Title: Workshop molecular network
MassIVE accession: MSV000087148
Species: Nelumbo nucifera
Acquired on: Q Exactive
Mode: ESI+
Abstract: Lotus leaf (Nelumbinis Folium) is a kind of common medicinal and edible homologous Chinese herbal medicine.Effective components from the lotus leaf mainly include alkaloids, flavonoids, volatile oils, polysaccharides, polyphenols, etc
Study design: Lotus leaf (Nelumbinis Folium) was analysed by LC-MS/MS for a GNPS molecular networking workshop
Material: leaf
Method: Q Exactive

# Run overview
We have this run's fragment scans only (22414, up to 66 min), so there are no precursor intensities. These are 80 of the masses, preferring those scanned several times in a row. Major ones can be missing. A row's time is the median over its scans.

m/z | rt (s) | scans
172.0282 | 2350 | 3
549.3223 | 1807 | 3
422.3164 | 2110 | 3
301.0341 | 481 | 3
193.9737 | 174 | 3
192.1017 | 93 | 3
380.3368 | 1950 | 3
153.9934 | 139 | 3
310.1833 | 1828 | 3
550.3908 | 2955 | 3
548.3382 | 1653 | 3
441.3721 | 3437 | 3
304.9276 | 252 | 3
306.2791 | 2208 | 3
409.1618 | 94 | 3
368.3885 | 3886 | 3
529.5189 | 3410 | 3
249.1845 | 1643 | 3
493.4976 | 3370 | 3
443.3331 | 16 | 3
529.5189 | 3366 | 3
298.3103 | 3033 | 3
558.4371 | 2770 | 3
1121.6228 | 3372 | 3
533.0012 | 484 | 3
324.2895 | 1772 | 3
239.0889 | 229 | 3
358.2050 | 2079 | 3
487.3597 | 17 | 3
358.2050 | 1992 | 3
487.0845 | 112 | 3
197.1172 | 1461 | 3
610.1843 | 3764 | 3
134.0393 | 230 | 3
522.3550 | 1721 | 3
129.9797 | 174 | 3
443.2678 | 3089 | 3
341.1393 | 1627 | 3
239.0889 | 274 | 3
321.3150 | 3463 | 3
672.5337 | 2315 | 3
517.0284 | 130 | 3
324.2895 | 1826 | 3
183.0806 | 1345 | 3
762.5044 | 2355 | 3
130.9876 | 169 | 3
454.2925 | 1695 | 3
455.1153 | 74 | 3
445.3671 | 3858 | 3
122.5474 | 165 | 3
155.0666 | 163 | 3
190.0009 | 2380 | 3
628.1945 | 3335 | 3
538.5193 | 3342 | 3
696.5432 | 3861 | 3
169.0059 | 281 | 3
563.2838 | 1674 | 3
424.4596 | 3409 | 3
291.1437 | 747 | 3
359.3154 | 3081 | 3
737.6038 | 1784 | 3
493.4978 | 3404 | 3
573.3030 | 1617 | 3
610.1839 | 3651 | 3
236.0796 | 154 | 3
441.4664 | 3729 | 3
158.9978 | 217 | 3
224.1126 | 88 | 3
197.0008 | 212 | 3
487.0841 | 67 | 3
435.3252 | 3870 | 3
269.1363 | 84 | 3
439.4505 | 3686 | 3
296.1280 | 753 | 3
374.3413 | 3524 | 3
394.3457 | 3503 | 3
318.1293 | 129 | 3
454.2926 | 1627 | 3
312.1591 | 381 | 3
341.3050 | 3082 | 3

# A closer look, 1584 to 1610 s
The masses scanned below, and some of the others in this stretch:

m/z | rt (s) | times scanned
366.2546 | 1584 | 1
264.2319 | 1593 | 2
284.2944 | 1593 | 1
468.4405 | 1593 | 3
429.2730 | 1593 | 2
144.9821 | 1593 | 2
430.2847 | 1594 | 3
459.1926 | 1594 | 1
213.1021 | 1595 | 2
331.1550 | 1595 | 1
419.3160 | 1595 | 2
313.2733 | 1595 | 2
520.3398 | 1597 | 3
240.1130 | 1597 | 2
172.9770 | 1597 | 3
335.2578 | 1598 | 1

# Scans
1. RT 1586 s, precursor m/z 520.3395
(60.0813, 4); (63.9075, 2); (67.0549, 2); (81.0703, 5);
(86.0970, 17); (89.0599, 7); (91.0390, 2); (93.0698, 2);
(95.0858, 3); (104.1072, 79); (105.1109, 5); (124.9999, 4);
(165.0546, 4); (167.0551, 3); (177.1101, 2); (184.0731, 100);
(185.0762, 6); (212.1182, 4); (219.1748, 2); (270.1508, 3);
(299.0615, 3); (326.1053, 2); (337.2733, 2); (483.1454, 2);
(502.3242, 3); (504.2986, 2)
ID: Level 3: LPC 18:2 | C26H50NO7P | [M+H]+.
Peak assignments:
- 81.0703 C6H9+
- 86.0970 C5H12N+
- 104.1072 C5H14NO+
- 124.9999 C2H6O4P+
- 184.0731 C5H15NO4P+

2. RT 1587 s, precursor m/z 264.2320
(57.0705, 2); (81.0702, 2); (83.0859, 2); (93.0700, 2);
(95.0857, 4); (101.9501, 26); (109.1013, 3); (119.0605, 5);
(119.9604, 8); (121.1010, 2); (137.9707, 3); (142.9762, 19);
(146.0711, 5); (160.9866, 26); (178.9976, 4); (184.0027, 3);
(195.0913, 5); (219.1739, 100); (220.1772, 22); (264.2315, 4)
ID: Ion formula C17H30NO+; adduct and structure open. Estimated probability 0.92. Class: Benzene and substituted derivatives.
Peak assignments:
- 95.0857 C7H11+
- 219.1739 C15H23O+
- 264.2315 C17H30NO+ (precursor)

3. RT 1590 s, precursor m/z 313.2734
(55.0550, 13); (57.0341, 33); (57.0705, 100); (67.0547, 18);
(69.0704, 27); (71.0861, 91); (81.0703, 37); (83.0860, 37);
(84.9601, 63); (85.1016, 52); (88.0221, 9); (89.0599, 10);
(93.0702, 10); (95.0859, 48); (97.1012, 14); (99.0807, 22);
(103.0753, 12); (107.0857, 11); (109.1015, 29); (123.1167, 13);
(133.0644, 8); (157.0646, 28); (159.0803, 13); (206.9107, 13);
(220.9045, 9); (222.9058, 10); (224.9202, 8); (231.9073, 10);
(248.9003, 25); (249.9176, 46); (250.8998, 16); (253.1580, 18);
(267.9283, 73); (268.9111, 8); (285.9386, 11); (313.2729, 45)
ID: Ion formula C19H37O3+; adduct and structure open. Estimated probability 1.00.
Peak assignments:
- 55.0550 C4H7+
- 57.0341 C3H5O+
- 57.0705 C4H9+
- 67.0547 C5H7+
- 69.0704 C5H9+
- 71.0861 C5H11+
- 81.0703 C6H9+
- 83.0860 C6H11+
- 85.1016 C6H13+
- 93.0702 C7H9+
- 95.0859 C7H11+
- 97.1012 C7H13+
- 99.0807 C6H11O+
- 103.0753 C5H11O2+
- 107.0857 C8H11+
- 109.1015 C8H13+
- 123.1167 C9H15+
- 313.2729 C19H37O3+ (precursor)

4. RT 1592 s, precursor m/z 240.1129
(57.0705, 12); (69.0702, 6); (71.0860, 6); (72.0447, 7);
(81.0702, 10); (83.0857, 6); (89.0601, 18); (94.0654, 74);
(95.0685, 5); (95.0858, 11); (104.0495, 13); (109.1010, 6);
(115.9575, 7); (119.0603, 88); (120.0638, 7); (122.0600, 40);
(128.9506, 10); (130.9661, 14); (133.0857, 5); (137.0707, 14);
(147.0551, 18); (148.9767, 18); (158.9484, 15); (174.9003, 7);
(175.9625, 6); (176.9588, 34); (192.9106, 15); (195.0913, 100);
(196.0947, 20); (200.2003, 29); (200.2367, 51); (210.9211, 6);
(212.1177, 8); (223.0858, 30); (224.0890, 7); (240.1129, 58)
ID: C14H14N3O+; most likely C14H13N3O as [M+H]+. No structure assigned. Estimated probability 0.95.
Peak assignments:
- 57.0705 C4H9+
- 69.0702 C5H9+
- 72.0447 C3H6NO+
- 81.0702 C6H9+
- 94.0654 C6H8N+
- 104.0495 C7H6N+
- 119.0603 C7H7N2+
- 122.0600 C7H8NO+
- 137.0707 C7H9N2O+
- 147.0551 C8H7N2O+
- 195.0913 C13H11N2+
- 212.1177 C13H14N3+
- 223.0858 C14H11N2O+
- 240.1129 C14H14N3O+ (precursor)

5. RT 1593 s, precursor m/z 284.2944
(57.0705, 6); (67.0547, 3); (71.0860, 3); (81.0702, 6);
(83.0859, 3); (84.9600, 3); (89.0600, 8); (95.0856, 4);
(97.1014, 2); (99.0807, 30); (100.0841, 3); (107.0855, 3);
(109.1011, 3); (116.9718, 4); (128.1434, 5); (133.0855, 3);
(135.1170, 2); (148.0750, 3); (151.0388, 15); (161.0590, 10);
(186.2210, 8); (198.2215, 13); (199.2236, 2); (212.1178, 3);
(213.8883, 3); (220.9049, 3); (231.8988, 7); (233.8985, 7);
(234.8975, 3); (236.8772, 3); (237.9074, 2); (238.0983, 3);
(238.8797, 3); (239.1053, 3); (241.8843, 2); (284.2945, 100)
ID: C18H38NO+; most likely C18H37NO as [M+H]+. No structure assigned. Estimated probability 0.92.
Peak assignments:
- 57.0705 C4H9+
- 67.0547 C5H7+
- 71.0860 C5H11+
- 81.0702 C6H9+
- 83.0859 C6H11+
- 95.0856 C7H11+
- 97.1014 C7H13+
- 99.0807 C6H11O+
- 107.0855 C8H11+
- 109.1011 C8H13+
- 128.1434 C8H18N+
- 135.1170 C10H15+
- 186.2210 C12H28N+
- 198.2215 C13H28N+
- 284.2945 C18H38NO+ (precursor)

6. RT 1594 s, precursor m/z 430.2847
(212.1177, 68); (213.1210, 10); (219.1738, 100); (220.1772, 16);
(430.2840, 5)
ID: Ion formula probably C28H36N3O+. Estimated probability 0.63.
Peak assignments:
- 212.1177 C13H14N3+
- 219.1738 C15H23O+
- 430.2840 C28H36N3O+ (precursor)
Ranked candidates for C28H35N3O [M+H]+:
- CC(C)(C)c1cc(CNC(=Nc2ccccc2)Nc2ccccc2)cc(C(C)(C)C)c1O (in silico) 0.13
- not listed 0.87

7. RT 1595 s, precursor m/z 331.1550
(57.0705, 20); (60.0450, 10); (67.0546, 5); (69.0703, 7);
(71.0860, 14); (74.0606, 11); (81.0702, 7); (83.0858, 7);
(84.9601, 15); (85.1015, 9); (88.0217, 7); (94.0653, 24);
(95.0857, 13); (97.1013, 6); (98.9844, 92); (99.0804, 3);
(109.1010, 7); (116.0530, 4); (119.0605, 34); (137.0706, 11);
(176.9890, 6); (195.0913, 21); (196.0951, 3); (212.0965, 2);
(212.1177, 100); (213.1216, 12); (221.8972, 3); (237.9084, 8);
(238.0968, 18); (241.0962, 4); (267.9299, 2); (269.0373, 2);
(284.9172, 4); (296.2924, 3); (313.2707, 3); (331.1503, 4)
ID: Ion formula probably C20H19N4O+. Estimated probability 0.69. Class: Benzene and substituted derivatives.
Peak assignments:
- 57.0705 C4H9+
- 60.0450 C2H6NO+
- 67.0546 C5H7+
- 69.0703 C5H9+
- 71.0860 C5H11+
- 74.0606 C3H8NO+
- 81.0702 C6H9+
- 83.0858 C6H11+
- 94.0653 C6H8N+
- 95.0857 C7H11+
- 109.1010 C8H13+
- 119.0605 C7H7N2+
- 137.0706 C7H9N2O+
- 195.0913 C13H11N2+
- 212.1177 C13H14N3+
Ranked candidates for C20H18N4O [M+H]+:
- 1-(N,N'-diphenylcarbamimidoyl)-3-phenylurea, O=C(NC(=Nc1ccccc1)Nc1ccccc1)Nc1ccccc1 0.33
- not listed 0.67

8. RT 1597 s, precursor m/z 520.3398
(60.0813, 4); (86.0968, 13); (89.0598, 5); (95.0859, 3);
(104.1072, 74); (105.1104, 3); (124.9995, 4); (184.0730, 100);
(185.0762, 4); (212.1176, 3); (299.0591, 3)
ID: Lipid: LPC 18:2 (C26H50NO7P, [M+H]+).
Peak assignments:
- 86.0968 C5H12N+
- 104.1072 C5H14NO+
- 124.9995 C2H6O4P+
- 184.0730 C5H15NO4P+

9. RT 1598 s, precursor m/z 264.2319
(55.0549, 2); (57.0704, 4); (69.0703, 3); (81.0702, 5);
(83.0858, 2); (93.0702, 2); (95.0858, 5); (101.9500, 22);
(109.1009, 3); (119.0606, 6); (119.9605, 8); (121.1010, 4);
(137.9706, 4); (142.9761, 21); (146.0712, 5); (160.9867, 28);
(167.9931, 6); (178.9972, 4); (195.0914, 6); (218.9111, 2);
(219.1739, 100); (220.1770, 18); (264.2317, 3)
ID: Ion formula C17H30NO+; adduct and structure open. Estimated probability 0.92. Class: Benzene and substituted derivatives.
Peak assignments:
- 81.0702 C6H9+
- 95.0858 C7H11+
- 219.1739 C15H23O+
- 264.2317 C17H30NO+ (precursor)

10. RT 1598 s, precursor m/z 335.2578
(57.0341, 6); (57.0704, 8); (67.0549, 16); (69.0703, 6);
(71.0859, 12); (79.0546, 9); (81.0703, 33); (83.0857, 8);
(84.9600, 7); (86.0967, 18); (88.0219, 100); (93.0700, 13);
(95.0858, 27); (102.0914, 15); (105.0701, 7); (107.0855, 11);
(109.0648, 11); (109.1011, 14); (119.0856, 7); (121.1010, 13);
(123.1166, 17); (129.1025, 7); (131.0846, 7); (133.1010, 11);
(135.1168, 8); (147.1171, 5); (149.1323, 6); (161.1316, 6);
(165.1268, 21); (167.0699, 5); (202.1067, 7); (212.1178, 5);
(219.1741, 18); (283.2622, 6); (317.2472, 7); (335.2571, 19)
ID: Low-mass fragments fit 149.1323 C11H17+, 147.1171 C11H15+, 135.1168 C10H15+, 133.1010 C10H13+, 129.1025 C6H13N2O+, 123.1166 C9H15+, 121.1010 C9H13+, 119.0856 C9H11+, 109.1011 C8H13+, 109.0648 C7H9O+, 107.0855 C8H11+, 105.0701 C8H9+, 102.0914 C5H12NO+, 95.0858 C7H11+, 93.0700 C7H9+, 86.0967 C5H12N+, 83.0857 C6H11+, 81.0703 C6H9+, 79.0546 C6H7+, 71.0859 C5H11+, 69.0703 C5H9+, 57.0704 C4H9+. No confident formula. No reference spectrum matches.

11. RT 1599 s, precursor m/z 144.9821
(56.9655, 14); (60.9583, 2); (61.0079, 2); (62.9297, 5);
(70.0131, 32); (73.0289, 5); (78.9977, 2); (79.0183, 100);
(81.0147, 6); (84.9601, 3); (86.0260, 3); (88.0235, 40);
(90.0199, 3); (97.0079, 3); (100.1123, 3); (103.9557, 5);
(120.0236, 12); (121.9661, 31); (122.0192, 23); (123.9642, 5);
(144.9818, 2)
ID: Reads as inorganic or metal-containing ion. This scan alone may not settle the call. Estimated probability 0.78.

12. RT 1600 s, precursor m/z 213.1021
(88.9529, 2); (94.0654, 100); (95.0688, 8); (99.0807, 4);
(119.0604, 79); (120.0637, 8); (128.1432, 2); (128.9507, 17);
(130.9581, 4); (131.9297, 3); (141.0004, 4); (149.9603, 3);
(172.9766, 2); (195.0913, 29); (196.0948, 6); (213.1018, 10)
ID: Likely 1,3-Diphenylurea, O=C(Nc1ccccc1)Nc1ccccc1 (C13H12N2O, [M+H]+). Estimated probability 0.73. Class: Benzene and substituted derivatives.
Peak assignments:
- 94.0654 C6H8N+ from *Nc1ccccc1
- 119.0604 C7H7N2+
- 195.0913 C13H11N2+
- 213.1018 C13H13N2O+ (precursor)
Ranked candidates for C13H12N2O [M+H]+:
- 1,3-Diphenylurea, O=C(Nc1ccccc1)Nc1ccccc1 0.73
- not listed 0.27

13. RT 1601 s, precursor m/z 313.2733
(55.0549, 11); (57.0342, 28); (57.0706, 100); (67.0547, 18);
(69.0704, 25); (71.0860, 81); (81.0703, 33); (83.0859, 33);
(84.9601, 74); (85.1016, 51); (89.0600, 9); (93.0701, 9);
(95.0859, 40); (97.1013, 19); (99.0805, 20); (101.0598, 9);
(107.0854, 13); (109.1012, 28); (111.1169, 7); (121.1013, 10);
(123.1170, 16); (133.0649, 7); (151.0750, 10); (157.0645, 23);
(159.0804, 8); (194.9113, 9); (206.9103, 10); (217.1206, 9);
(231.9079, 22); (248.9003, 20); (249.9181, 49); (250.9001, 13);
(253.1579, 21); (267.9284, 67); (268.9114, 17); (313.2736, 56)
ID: Ion formula C19H37O3+; adduct and structure open. Estimated probability 1.00.
Peak assignments:
- 55.0549 C4H7+
- 57.0342 C3H5O+
- 57.0706 C4H9+
- 67.0547 C5H7+
- 69.0704 C5H9+
- 71.0860 C5H11+
- 81.0703 C6H9+
- 83.0859 C6H11+
- 85.1016 C6H13+
- 93.0701 C7H9+
- 95.0859 C7H11+
- 97.1013 C7H13+
- 99.0805 C6H11O+
- 101.0598 C5H9O2+
- 107.0854 C8H11+
- 109.1012 C8H13+
- 111.1169 C8H15+
- 121.1013 C9H13+
- 123.1170 C9H15+
- 313.2736 C19H37O3+ (precursor)

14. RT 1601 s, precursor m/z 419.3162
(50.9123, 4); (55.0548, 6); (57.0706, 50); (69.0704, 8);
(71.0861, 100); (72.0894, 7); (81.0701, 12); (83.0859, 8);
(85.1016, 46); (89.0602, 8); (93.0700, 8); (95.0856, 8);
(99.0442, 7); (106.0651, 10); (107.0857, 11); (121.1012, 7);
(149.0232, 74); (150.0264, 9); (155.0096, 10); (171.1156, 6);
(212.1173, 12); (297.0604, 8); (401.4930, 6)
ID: C26H43O4+; most likely C26H42O4 as [M+H]+. No structure assigned. Estimated probability 0.94. Class: Benzene and substituted derivatives.
Peak assignments:
- 55.0548 C4H7+
- 57.0706 C4H9+
- 69.0704 C5H9+
- 71.0861 C5H11+
- 81.0701 C6H9+
- 83.0859 C6H11+
- 85.1016 C6H13+
- 93.0700 C7H9+
- 95.0856 C7H11+
- 99.0442 C5H7O2+
- 107.0857 C8H11+
- 121.1012 C9H13+
- 149.0232 C8H5O3+

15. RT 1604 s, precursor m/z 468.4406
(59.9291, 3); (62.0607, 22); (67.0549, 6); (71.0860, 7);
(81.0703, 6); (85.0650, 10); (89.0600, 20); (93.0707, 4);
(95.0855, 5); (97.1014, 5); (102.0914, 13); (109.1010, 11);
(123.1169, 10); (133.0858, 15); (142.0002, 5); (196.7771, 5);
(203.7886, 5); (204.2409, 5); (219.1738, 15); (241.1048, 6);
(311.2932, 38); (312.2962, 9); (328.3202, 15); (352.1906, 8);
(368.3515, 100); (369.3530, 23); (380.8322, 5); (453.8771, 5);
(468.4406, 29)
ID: C29H58NO3+; most likely C29H57NO3 as [M+H]+. No structure assigned.

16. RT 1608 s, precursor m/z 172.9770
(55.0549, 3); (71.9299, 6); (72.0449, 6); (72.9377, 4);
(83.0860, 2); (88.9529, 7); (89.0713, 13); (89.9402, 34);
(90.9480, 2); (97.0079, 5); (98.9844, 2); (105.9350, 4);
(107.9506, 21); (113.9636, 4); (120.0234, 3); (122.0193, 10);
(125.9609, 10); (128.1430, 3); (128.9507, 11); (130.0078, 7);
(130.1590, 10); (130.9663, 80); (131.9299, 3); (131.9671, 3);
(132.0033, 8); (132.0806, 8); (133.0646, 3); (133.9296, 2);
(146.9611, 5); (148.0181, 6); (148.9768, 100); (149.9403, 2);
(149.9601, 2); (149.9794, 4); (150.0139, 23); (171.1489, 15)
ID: Reads as inorganic or metal-containing ion. Estimated probability 0.80.

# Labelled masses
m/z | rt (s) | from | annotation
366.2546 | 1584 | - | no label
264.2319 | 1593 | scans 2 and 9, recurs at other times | C17H30NO+ (perhaps background, or a peak's tail)
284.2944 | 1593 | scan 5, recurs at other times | probably C18H37NO [M+H]+ (perhaps background, or a peak's tail)
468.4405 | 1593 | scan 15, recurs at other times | probably C29H57NO3 [M+H]+ (perhaps background, or a peak's tail)
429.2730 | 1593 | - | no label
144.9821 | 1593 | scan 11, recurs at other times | probably an inorganic or metal-containing ion (perhaps background, or a peak's tail)
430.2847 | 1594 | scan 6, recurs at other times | tentatively C28H36N3O+ (perhaps background, or a peak's tail)
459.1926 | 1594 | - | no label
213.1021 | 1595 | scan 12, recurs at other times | likely 1,3-Diphenylurea, C13H12N2O [M+H]+, usually a lab contaminant (perhaps background, or a peak's tail)
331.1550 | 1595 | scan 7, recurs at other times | tentatively C20H19N4O+ (perhaps background, or a peak's tail)
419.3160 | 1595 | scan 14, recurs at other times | probably C26H42O4 [M+H]+ (perhaps background, or a peak's tail)
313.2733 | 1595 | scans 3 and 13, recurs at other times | C19H37O3+ (perhaps background, or a peak's tail)
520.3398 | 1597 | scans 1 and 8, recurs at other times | LPC 18:2, C26H50NO7P [M+H]+ (perhaps background, or a peak's tail)
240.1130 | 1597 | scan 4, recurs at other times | probably C14H13N3O [M+H]+ (perhaps background, or a peak's tail)
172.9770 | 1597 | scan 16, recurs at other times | probably an inorganic or metal-containing ion (perhaps background, or a peak's tail)
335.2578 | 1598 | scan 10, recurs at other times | no label (perhaps background, or a peak's tail)